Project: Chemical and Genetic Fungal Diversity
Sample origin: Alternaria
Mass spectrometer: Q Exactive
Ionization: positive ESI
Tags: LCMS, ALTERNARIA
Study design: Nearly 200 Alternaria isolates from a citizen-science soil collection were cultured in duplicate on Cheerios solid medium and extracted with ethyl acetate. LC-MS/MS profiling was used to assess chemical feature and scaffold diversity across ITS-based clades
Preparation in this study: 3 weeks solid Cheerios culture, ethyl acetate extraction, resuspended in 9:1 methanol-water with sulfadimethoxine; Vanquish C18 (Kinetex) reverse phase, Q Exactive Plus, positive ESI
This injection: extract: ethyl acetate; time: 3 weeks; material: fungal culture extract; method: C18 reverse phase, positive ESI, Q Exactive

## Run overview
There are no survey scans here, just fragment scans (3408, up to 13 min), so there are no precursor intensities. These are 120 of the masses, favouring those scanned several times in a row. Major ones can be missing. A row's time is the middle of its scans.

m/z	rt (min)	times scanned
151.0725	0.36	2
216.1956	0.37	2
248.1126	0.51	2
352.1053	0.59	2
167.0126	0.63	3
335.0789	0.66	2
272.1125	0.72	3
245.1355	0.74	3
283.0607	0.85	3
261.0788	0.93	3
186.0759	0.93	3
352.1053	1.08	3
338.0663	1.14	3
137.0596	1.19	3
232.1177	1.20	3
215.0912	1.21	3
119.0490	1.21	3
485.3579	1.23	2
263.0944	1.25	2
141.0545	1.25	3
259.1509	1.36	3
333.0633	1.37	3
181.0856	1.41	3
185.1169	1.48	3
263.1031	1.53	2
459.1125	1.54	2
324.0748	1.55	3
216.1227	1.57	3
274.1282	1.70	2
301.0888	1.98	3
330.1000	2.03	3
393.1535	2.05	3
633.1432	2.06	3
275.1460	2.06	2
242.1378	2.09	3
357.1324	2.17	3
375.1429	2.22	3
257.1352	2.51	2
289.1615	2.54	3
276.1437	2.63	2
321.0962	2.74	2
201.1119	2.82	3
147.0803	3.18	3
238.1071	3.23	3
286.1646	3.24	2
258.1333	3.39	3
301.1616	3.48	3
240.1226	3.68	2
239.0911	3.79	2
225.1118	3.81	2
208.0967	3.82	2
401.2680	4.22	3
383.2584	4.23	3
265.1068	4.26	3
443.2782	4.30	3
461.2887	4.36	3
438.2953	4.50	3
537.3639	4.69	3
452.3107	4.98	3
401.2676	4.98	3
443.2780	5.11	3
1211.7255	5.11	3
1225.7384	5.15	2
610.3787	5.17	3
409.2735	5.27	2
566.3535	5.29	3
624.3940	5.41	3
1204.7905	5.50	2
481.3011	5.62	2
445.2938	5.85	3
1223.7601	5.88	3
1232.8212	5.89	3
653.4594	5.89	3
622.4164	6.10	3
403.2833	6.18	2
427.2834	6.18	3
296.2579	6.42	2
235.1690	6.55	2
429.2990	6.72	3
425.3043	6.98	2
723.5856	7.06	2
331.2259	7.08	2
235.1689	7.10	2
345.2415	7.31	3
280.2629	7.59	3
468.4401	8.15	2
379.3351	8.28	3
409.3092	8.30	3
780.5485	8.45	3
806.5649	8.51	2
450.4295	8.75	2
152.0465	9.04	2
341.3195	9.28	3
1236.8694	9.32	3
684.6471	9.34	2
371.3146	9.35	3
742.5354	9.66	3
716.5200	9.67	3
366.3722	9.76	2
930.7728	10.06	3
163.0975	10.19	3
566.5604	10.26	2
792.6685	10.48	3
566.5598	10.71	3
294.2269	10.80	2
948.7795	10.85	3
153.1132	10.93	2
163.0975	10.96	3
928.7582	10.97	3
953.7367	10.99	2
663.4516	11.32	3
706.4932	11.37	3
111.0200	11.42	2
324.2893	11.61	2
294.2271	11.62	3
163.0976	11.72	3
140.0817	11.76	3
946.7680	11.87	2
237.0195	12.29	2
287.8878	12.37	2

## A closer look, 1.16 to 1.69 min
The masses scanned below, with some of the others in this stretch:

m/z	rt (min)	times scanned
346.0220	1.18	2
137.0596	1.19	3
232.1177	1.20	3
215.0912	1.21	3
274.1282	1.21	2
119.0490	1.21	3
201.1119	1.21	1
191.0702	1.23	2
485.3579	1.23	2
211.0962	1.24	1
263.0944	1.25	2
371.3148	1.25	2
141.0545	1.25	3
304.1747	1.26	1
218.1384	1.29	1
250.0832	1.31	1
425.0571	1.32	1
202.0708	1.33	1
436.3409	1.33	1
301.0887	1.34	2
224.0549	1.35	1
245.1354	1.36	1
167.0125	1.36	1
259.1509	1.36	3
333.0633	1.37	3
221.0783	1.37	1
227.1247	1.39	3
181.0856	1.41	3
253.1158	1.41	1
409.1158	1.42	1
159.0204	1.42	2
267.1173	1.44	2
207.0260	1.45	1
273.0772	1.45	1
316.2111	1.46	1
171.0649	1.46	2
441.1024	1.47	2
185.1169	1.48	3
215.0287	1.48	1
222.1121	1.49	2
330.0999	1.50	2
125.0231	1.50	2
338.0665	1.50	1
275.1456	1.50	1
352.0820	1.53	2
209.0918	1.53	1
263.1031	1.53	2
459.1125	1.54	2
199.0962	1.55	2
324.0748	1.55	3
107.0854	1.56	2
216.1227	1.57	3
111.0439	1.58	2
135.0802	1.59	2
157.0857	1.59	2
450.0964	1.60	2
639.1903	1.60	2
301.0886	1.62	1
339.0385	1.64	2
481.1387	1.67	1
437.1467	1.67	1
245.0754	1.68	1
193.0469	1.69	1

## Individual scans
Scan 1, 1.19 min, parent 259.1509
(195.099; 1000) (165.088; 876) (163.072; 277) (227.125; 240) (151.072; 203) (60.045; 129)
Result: Likely formula C9H18N6O3 ([M+H]+, ion C9H19N6O3+). Confidence 0.95. Likely class: Triazines.
Fragment ions:
60.045 C2H6NO+ (C7H13N5O2 lost)
163.072 C6H7N6+
165.088 C6H9N6+
195.099 C7H11N6O+
227.125 C8H15N6O2+ (CH4O lost)
Ranked candidates for C9H18N6O3 [M+H]+:
COCNc1nc(NCOC)nc(NCOC)n1 (45%)
COCNc1nc(N)nc(N(COC)COC)n1 (24%)
none of these (31%)

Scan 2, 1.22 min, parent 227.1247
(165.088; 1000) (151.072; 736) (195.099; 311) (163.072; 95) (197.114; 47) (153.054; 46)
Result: Formula candidates: C10H20NaO4+, score 0.17. Losses from the precursor: CH4O to 195.099.

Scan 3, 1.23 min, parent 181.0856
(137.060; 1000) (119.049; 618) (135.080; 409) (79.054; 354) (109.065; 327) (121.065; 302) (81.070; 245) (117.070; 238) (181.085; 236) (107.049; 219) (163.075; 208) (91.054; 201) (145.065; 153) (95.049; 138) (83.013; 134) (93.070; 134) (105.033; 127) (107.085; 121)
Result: The ion is C10H13O3+. Confidence 1.00.
Fragment ions:
79.054 C6H7+ (C4H6O3 lost)
81.070 C6H9+ (C4H4O3 lost)
83.013 C4H3O2+ (C6H10O lost)
91.054 C7H7+ (C3H6O3 lost)
93.070 C7H9+ (C3H4O3 lost)
95.049 C6H7O+ (C4H6O2 lost)
105.033 C7H5O+ (C3H8O2 lost)
107.049 C7H7O+ (C3H6O2 lost)
107.085 C8H11+ (C2H2O3 lost)
109.065 C7H9O+ (C3H4O2 lost)
117.070 C9H9+ (CH2O2 + H2O lost)
119.049 C8H7O+ (C2H6O2 lost)
121.065 C8H9O+ (C2H4O2 lost)
135.080 C9H11O+ (CH2O2 lost)
137.060 C8H9O2+ (C2H4O lost)
145.065 C10H9O+ (2 H2O lost)
163.075 C10H11O2+ (H2O lost)
181.085 C10H13O3+ (precursor)

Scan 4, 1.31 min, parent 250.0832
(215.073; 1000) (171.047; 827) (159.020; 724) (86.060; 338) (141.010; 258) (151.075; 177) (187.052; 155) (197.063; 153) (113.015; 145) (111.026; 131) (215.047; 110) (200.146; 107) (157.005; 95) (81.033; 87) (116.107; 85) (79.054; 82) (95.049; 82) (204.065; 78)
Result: Losses from the precursor: H2O + NH3 to 215.047, C3H9NO2 to 159.020. Fragments with one fitting formula: 151.075 C9H11O2+, 116.107 C6H14NO+, 95.049 C6H7O+, 86.060 C4H8NO+, 81.033 C5H5O+, 79.054 C6H7+.

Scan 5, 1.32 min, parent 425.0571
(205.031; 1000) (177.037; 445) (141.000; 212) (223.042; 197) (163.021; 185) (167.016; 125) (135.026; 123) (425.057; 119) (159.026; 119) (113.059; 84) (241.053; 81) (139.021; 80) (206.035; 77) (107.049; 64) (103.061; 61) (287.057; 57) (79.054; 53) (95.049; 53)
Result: Fragments with one fitting formula: 113.059 C6H9O2+, 107.049 C7H7O+, 95.049 C6H7O+, 79.054 C6H7+.

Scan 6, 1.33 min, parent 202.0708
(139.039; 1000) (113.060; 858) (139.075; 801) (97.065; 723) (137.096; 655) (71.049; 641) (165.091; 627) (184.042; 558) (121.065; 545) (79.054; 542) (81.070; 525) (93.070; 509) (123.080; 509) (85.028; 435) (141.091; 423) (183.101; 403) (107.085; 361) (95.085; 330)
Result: Best ion formula, uncertain: C8H12NO5+. Confidence 0.83.
Fragment ions:
71.049 C4H7O+ (C4H5NO4 lost)
79.054 C6H7+ (C2H5NO5 lost)
81.070 C6H9+ (C2H3NO5 lost)
85.028 C4H5O2+ (C4H7NO3 lost)
93.070 C7H9+ (CH3NO5 lost)
95.085 C7H11+ (CHNO5 lost)
97.065 C6H9O+ (C2H3NO4 lost)
113.060 C6H9O2+ (C2H3NO3 lost)
139.039 C7H7O3+ (CH5NO2 lost)

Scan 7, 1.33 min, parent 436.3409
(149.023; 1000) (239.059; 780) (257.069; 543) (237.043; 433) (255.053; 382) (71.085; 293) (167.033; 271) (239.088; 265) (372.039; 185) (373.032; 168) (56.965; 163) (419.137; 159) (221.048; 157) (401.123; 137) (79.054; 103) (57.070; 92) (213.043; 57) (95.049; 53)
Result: Best ion formula, uncertain: C26H46NO4+.

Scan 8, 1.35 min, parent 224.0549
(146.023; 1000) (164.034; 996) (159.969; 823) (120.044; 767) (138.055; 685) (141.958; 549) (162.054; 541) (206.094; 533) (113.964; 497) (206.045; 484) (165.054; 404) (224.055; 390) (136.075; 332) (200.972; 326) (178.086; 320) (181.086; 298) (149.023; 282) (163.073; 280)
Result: Tentatively 2-(2-carboxyacetamido)benzoic acid, O=C(O)CC(=O)Nc1ccccc1C(=O)O (C10H9NO5, [M+H]+). Confidence 0.51.
Fragment ions:
120.044 C7H6NO+ (C3H4O4 lost)
136.075 C8H10NO+ (C2O4 lost)
138.055 C7H8NO2+ (C3H2O3 lost)
149.023 C8H5O3+ (C2H5NO2 lost)
162.054 C9H8NO2+ (CH2O3 lost)
164.034 C8H6NO3+ (C2H4O2 lost)
165.054 C9H9O3+ (CHNO2 lost)
206.045 C10H8NO4+ (H2O lost)
224.055 C10H10NO5+ (precursor)
Ranked candidates for C10H9NO5 [M+H]+:
2-(2-carboxyacetamido)benzoic acid, O=C(O)CC(=O)Nc1ccccc1C(=O)O (51%)
none of these (49%)

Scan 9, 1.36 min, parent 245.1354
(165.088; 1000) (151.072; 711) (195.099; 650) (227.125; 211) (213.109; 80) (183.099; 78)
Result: Likely formula C8H16N6O3 ([M+H]+, ion C8H17N6O3+). Confidence 0.70.
Fragment ions:
165.088 C6H9N6+
183.099 C6H11N6O+ (C2H6O2 lost)
195.099 C7H11N6O+
213.109 C7H13N6O2+ (CH4O lost)
227.125 C8H15N6O2+ (H2O lost)

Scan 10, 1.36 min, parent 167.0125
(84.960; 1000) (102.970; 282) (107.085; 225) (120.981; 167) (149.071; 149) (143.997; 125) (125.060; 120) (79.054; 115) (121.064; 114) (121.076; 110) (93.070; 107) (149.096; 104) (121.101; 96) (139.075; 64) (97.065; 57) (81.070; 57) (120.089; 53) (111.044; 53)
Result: Reads as calcium adduct ion (CaC5H7N2O2+). A better scan would help confirm this. Confidence 0.87.

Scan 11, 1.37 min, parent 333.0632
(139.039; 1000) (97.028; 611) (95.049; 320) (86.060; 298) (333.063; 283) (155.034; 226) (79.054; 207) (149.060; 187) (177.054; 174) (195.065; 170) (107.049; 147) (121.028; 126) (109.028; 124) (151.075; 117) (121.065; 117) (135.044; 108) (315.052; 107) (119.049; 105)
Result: Reads as calcium adduct ion (CaC15H17O6+). Confidence 0.53.

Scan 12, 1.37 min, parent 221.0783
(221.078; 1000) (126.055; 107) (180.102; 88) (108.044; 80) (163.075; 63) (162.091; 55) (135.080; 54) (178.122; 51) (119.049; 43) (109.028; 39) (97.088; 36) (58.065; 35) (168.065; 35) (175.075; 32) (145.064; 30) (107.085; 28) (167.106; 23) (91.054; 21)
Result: The ion is C10H14NaO4+. This ion alone may not settle the call.

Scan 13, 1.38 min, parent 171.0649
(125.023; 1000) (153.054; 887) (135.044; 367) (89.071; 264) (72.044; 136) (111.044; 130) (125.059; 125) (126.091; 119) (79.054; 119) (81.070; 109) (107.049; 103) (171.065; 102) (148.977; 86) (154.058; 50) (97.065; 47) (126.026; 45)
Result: Likely formula C8H10O4 ([M+H]+, ion C8H11O4+). Confidence 0.94.
Fragment ions:
79.054 C6H7+ (C2H4O4 lost)
81.070 C6H9+ (C2H2O4 lost)
97.065 C6H9O+ (C2H2O3 lost)
107.049 C7H7O+ (CH2O2 + H2O lost)
111.044 C6H7O2+ (C2H4O2 lost)
125.023 C6H5O3+ (C2H6O lost)
125.059 C7H9O2+ (CH2O2 lost)
135.044 C8H7O2+ (2 H2O lost)
153.054 C8H9O3+ (H2O lost)
171.065 C8H11O4+ (precursor)

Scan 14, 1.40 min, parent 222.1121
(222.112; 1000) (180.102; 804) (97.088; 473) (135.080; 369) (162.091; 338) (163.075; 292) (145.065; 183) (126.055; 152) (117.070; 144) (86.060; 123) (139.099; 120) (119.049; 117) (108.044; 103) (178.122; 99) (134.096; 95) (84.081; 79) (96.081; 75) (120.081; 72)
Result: The ion is C12H16NO3+. Confidence 1.00.
Fragment ions:
84.081 C5H10N+ (C7H6O3 lost)
86.060 C4H8NO+ (C8H8O2 lost)
96.081 C6H10N+ (C6H6O3 lost)
108.044 C6H6NO+ (C6H10O2 lost)
117.070 C9H9+ (C3H7NO3 lost)
119.049 C8H7O+ (C4H9NO2 lost)
120.081 C8H10N+ (C4H6O3 lost)
126.055 C6H8NO2+ (C6H8O lost)
134.096 C9H12N+ (C3H4O3 lost)
135.080 C9H11O+ (C3H5NO2 lost)
145.065 C10H9O+ (C2H7NO2 lost)
162.091 C10H12NO+ (C2H4O2 lost)
163.075 C10H11O2+ (C2H5NO lost)
178.122 C11H16NO+ (CO2 lost)
180.102 C10H14NO2+ (C2H2O lost)
222.112 C12H16NO3+ (precursor)

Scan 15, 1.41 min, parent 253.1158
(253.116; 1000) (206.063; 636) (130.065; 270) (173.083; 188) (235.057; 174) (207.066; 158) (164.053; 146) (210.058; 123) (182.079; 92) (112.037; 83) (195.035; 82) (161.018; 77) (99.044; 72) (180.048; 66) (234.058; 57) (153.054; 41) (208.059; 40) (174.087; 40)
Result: Fragments with one fitting formula: 99.044 C5H7O2+.

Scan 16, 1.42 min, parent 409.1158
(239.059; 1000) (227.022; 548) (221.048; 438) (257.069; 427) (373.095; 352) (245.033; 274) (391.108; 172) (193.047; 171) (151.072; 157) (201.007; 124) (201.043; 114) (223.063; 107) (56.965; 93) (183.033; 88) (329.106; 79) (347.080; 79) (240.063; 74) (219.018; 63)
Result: Level 4: C15H14F2N8O4 | [M+H]+.
Fragment ions:
221.048 C6H7F2N4O3+ (C9H8N4O lost)
223.063 C6H9F2N4O3+ (C9H6N4O lost)
347.080 C13H9F2N8O2+ (C2H6O2 lost)
373.095 C15H11F2N8O2+ (2 H2O lost)
391.108 C15H13F2N8O3+ (H2O lost)

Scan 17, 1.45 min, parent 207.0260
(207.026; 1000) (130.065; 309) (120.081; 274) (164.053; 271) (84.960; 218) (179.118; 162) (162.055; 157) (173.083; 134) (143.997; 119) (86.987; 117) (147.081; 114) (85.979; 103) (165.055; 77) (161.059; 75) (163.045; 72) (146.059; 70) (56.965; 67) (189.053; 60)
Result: Unassigned.

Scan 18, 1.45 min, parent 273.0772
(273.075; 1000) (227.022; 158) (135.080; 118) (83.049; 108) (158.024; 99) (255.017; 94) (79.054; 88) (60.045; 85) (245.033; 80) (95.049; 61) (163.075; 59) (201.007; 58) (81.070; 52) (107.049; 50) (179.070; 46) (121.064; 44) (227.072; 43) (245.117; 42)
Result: Losses from the precursor: CH2O2 to 227.072. Fragments with one fitting formula: 135.080 C9H11O+, 121.064 C8H9O+, 107.049 C7H7O+, 95.049 C6H7O+, 83.049 C5H7O+, 81.070 C6H9+, 79.054 C6H7+, 60.045 C2H6NO+.

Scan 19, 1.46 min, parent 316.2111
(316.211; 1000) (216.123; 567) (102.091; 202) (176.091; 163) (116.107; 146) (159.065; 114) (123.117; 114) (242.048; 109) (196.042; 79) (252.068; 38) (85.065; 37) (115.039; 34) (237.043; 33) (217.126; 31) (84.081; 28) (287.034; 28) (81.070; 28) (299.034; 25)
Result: Likely formula C16H29NO5 ([M+H]+, ion C16H30NO5+). Confidence 0.93.
Fragment ions:
81.070 C6H9+
84.081 C5H10N+
85.065 C5H9O+
102.091 C5H12NO+
115.039 C5H7O3+
116.107 C6H14NO+
123.117 C9H15+ (C7H15NO5 lost)
159.065 C7H11O4+ (C9H19NO lost)
176.091 C7H14NO4+ (C9H16O lost)
216.123 C10H18NO4+ (C6H12O lost)
316.211 C16H30NO5+ (precursor)
Ranked candidates for C16H29NO5 [M+H]+:
COC(=O)CCC(=O)OCCN1C(C)(C)CC(O)CC1(C)C (28%)
C=C(CC(=O)OC)OOCCN1C(C)(C)CC(O)CC1(C)C (12%)
COC(=O)CCC(=O)OCCN1C(C)(C)CCC(O)C1(C)C (5%)
none of these (55%)

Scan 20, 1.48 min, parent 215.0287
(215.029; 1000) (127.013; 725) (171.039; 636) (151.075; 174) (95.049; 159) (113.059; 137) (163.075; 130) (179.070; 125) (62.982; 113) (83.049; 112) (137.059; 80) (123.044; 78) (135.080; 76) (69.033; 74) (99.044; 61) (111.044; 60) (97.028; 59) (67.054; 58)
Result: Comes out with scan 13, and the two masses fit one molecule, C8H10O4, as [M+H]+ there and [M+2Na-H]+ here. Without that clue: Losses from the precursor: CO2 to 171.039.

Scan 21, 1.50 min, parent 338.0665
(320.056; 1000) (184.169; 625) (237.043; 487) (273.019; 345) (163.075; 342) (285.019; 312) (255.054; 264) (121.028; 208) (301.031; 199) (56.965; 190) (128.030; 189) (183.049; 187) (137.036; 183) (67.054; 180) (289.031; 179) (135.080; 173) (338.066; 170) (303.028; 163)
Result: Best ion formula, uncertain: C12H18Cl2N3O4+. A better scan would help confirm this. Confidence 0.72.
Fragment ions:
67.054 C5H7+
121.028 C7H5O2+
135.080 C9H11O+
137.036 C5H10ClO2+
163.075 C10H11O2+ (C2H7Cl2N3O2 lost)
237.043 C11H10ClN2O2+
273.019 C11H11Cl2N2O2+
285.019 C12H11Cl2N2O2+ (2 H2O + NH3 lost)
320.056 C12H16Cl2N3O3+ (H2O lost)
338.066 C12H18Cl2N3O4+ (precursor)
Ranked candidates for C12H14Cl2N2O4 [M+NH4]+:
NC(=O)c1ccc(C(O)C(CO)NC(=O)C(Cl)Cl)cc1 (11%)
O=CNc1ccc(C(O)C(CO)NC(=O)C(Cl)Cl)cc1 (in silico) (8%)
none of these (81%)

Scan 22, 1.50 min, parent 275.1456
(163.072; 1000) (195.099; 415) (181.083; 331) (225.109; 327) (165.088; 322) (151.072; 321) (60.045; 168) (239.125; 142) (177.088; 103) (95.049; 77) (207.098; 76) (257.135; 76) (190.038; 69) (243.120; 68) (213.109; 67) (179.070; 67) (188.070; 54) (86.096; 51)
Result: Best ion formula, uncertain: C9H19N6O4+. Confidence 0.61.
Fragment ions:
60.045 C2H6NO+
86.096 C5H12N+ (C4H7N5O4 lost)
163.072 C6H7N6+
165.088 C6H9N6+
177.088 C7H9N6+
181.083 C6H9N6O+
195.099 C7H11N6O+
207.098 C8H11N6O+
213.109 C7H13N6O2+ (C2H6O2 lost)
225.109 C8H13N6O2+
239.125 C9H15N6O2+ (2 H2O lost)
243.120 C8H15N6O3+ (CH4O lost)
257.135 C9H17N6O3+ (H2O lost)
Ranked candidates for C9H18N6O4 [M+H]+:
COCN(CO)c1nc(N)nc(N(CO)COC)n1 (in silico) (9%)
COCN(COC)c1nc(N)nc(N(CO)CO)n1 (7%)
COCNc1nc(NCOC)nc(N(CO)CO)n1 (4%)
none of these (80%)

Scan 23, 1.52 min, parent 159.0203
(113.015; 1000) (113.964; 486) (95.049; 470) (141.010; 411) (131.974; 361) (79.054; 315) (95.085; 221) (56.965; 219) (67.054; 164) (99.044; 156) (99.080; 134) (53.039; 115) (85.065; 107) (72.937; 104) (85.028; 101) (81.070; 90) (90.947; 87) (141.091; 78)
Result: Likely formula C7H7ClO2 ([M+H]+, ion C7H8ClO2+). Confidence 0.80.
Fragment ions:
53.039 C4H5+ (C3H3ClO2 lost)
67.054 C5H7+ (C2HClO2 lost)
79.054 C6H7+ (CHClO2 lost)
85.028 C4H5O2+ (C3H3Cl lost)
95.049 C6H7O+ (CHClO lost)
99.044 C5H7O2+ (C2HCl lost)
113.015 C6H6Cl+ (CH2O2 lost)
141.010 C7H6ClO+ (H2O lost)
Ranked candidates for C7H7ClO2 [M+H]+:
O=C(O)C=CC=CC=CCl (in silico) (13%)
none of these (87%)

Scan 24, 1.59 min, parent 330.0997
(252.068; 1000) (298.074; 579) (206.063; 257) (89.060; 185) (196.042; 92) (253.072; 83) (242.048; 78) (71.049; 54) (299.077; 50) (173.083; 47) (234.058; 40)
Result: Likely formula C14H19NO6S ([M+H]+, ion C14H20NO6S+). Confidence 0.97.
Fragment ions:
71.049 C4H7O+
89.060 C4H9O2+
196.042 C9H10NO2S+ (C5H10O4 lost)
206.063 C11H12NOS+ (C3H8O5 lost)
234.058 C12H12NO2S+
242.048 C10H12NO4S+ (C4H8O2 lost)
252.068 C12H14NO3S+ (C2H6O3 lost)
298.074 C13H16NO5S+ (CH4O lost)

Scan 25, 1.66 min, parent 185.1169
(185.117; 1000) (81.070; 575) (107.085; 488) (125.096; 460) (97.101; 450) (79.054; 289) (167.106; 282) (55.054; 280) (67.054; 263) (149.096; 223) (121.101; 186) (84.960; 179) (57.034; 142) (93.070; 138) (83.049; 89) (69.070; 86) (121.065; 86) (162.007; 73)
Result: Level 3: related to the [M+H-H2O]+ ion of 3-hydroxy-4-decenoic acid, CCCCCC=CC(O)CC(=O)O, with +O (+15.9949 Da). That gives C10H17O3+. The scaffold is a hypothesis.
Fragment ions:
55.054 C4H7+ (C6H10O3 lost)
57.034 C3H5O+ (C7H12O2 lost)
67.054 C5H7+ (C5H10O3 lost)
69.070 C5H9+ (C5H8O3 lost)
79.054 C6H7+ (C4H10O3 lost)
81.070 C6H9+ (C4H8O3 lost)
83.049 C5H7O+ (C5H10O2 lost)
93.070 C7H9+ (C3H8O3 lost)
107.085 C8H11+ (C2H6O3 lost)
121.065 C8H9O+
125.096 C8H13O+ (C2H4O2 lost)
149.096 C10H13O+ (2 H2O lost)
167.106 C10H15O2+ (H2O lost)
185.117 C10H17O3+ (precursor)

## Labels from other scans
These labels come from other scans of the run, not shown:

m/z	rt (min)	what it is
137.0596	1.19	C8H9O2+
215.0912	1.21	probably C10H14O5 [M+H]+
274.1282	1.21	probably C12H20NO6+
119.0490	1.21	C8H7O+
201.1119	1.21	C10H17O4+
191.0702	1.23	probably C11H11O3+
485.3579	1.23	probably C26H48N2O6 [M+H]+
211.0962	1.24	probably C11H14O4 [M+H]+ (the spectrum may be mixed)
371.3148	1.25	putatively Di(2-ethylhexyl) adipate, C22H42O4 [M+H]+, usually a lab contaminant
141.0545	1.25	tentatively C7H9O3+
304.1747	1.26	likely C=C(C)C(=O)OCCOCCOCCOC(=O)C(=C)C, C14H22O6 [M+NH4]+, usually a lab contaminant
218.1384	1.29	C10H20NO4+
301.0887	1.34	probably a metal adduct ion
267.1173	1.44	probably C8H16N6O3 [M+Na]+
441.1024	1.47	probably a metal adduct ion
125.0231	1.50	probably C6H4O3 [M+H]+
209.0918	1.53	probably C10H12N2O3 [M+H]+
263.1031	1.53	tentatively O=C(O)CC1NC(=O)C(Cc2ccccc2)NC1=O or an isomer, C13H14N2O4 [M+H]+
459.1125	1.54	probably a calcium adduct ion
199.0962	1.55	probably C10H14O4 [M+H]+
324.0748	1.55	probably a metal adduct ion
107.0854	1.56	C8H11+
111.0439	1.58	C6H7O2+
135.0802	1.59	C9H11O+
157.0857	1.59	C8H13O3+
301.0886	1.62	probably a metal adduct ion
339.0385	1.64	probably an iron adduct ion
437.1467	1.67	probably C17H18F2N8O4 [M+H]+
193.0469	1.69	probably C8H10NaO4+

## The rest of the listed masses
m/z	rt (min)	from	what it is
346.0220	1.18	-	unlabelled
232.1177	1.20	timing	probably [M+NH4]+ of the molecule that gives 215.0912 (C10H14O5)
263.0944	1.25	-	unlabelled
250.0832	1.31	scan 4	unlabelled
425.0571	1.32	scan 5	unlabelled
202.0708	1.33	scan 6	tentatively C8H12NO5+
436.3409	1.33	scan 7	tentatively C26H46NO4+
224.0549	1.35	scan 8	tentatively 2-(2-carboxyacetamido)benzoic acid, C10H9NO5 [M+H]+
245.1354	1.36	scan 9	probably C8H16N6O3 [M+H]+
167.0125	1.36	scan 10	probably a calcium adduct ion
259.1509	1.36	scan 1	probably C9H18N6O3 [M+H]+
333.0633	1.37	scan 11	probably a calcium adduct ion
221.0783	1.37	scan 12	probably C10H14NaO4+
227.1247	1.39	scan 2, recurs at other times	unlabelled (perhaps background, or a peak's tail)
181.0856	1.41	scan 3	C10H13O3+
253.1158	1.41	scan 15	unlabelled
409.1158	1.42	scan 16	probably C15H14F2N8O4 [M+H]+
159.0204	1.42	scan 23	probably C7H7ClO2 [M+H]+
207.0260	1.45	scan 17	unlabelled
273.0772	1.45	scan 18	unlabelled
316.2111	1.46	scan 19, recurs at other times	probably C16H29NO5 [M+H]+ (perhaps background, or a peak's tail)
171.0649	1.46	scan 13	probably C8H10O4 [M+H]+
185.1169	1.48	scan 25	C10H17O3+
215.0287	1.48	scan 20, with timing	probably [M+2Na-H]+ of the molecule that gives 171.0649 (C8H10O4)
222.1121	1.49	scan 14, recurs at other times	C12H16NO3+ (perhaps background, or a peak's tail)
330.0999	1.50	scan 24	probably C14H19NO6S [M+H]+
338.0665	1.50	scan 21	tentatively C12H18Cl2N3O4+
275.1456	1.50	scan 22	tentatively C9H19N6O4+
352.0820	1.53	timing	probably [M+Na]+ of the molecule that gives 330.0999 (C14H19NO6S)
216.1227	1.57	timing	probably [M+NH4]+ of the molecule that gives 199.0962 (C10H14O4)
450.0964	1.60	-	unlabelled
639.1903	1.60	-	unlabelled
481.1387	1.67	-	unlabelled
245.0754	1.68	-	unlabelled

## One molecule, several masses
- At 1.21 min, 2 masses probably come from one molecule, C10H14O5: 215.0912 [M+H]+ and 232.1177 [M+NH4]+.
- At 1.46 min, 2 masses probably come from one molecule, C8H10O4: 171.0649 [M+H]+ and 215.0287 [M+2Na-H]+.
- At 1.50 min, 2 masses probably come from one molecule, C14H19NO6S: 330.0999 [M+H]+ and 352.0820 [M+Na]+.
- At 1.55 min, 2 masses probably come from one molecule, C10H14O4: 199.0962 [M+H]+ and 216.1227 [M+NH4]+.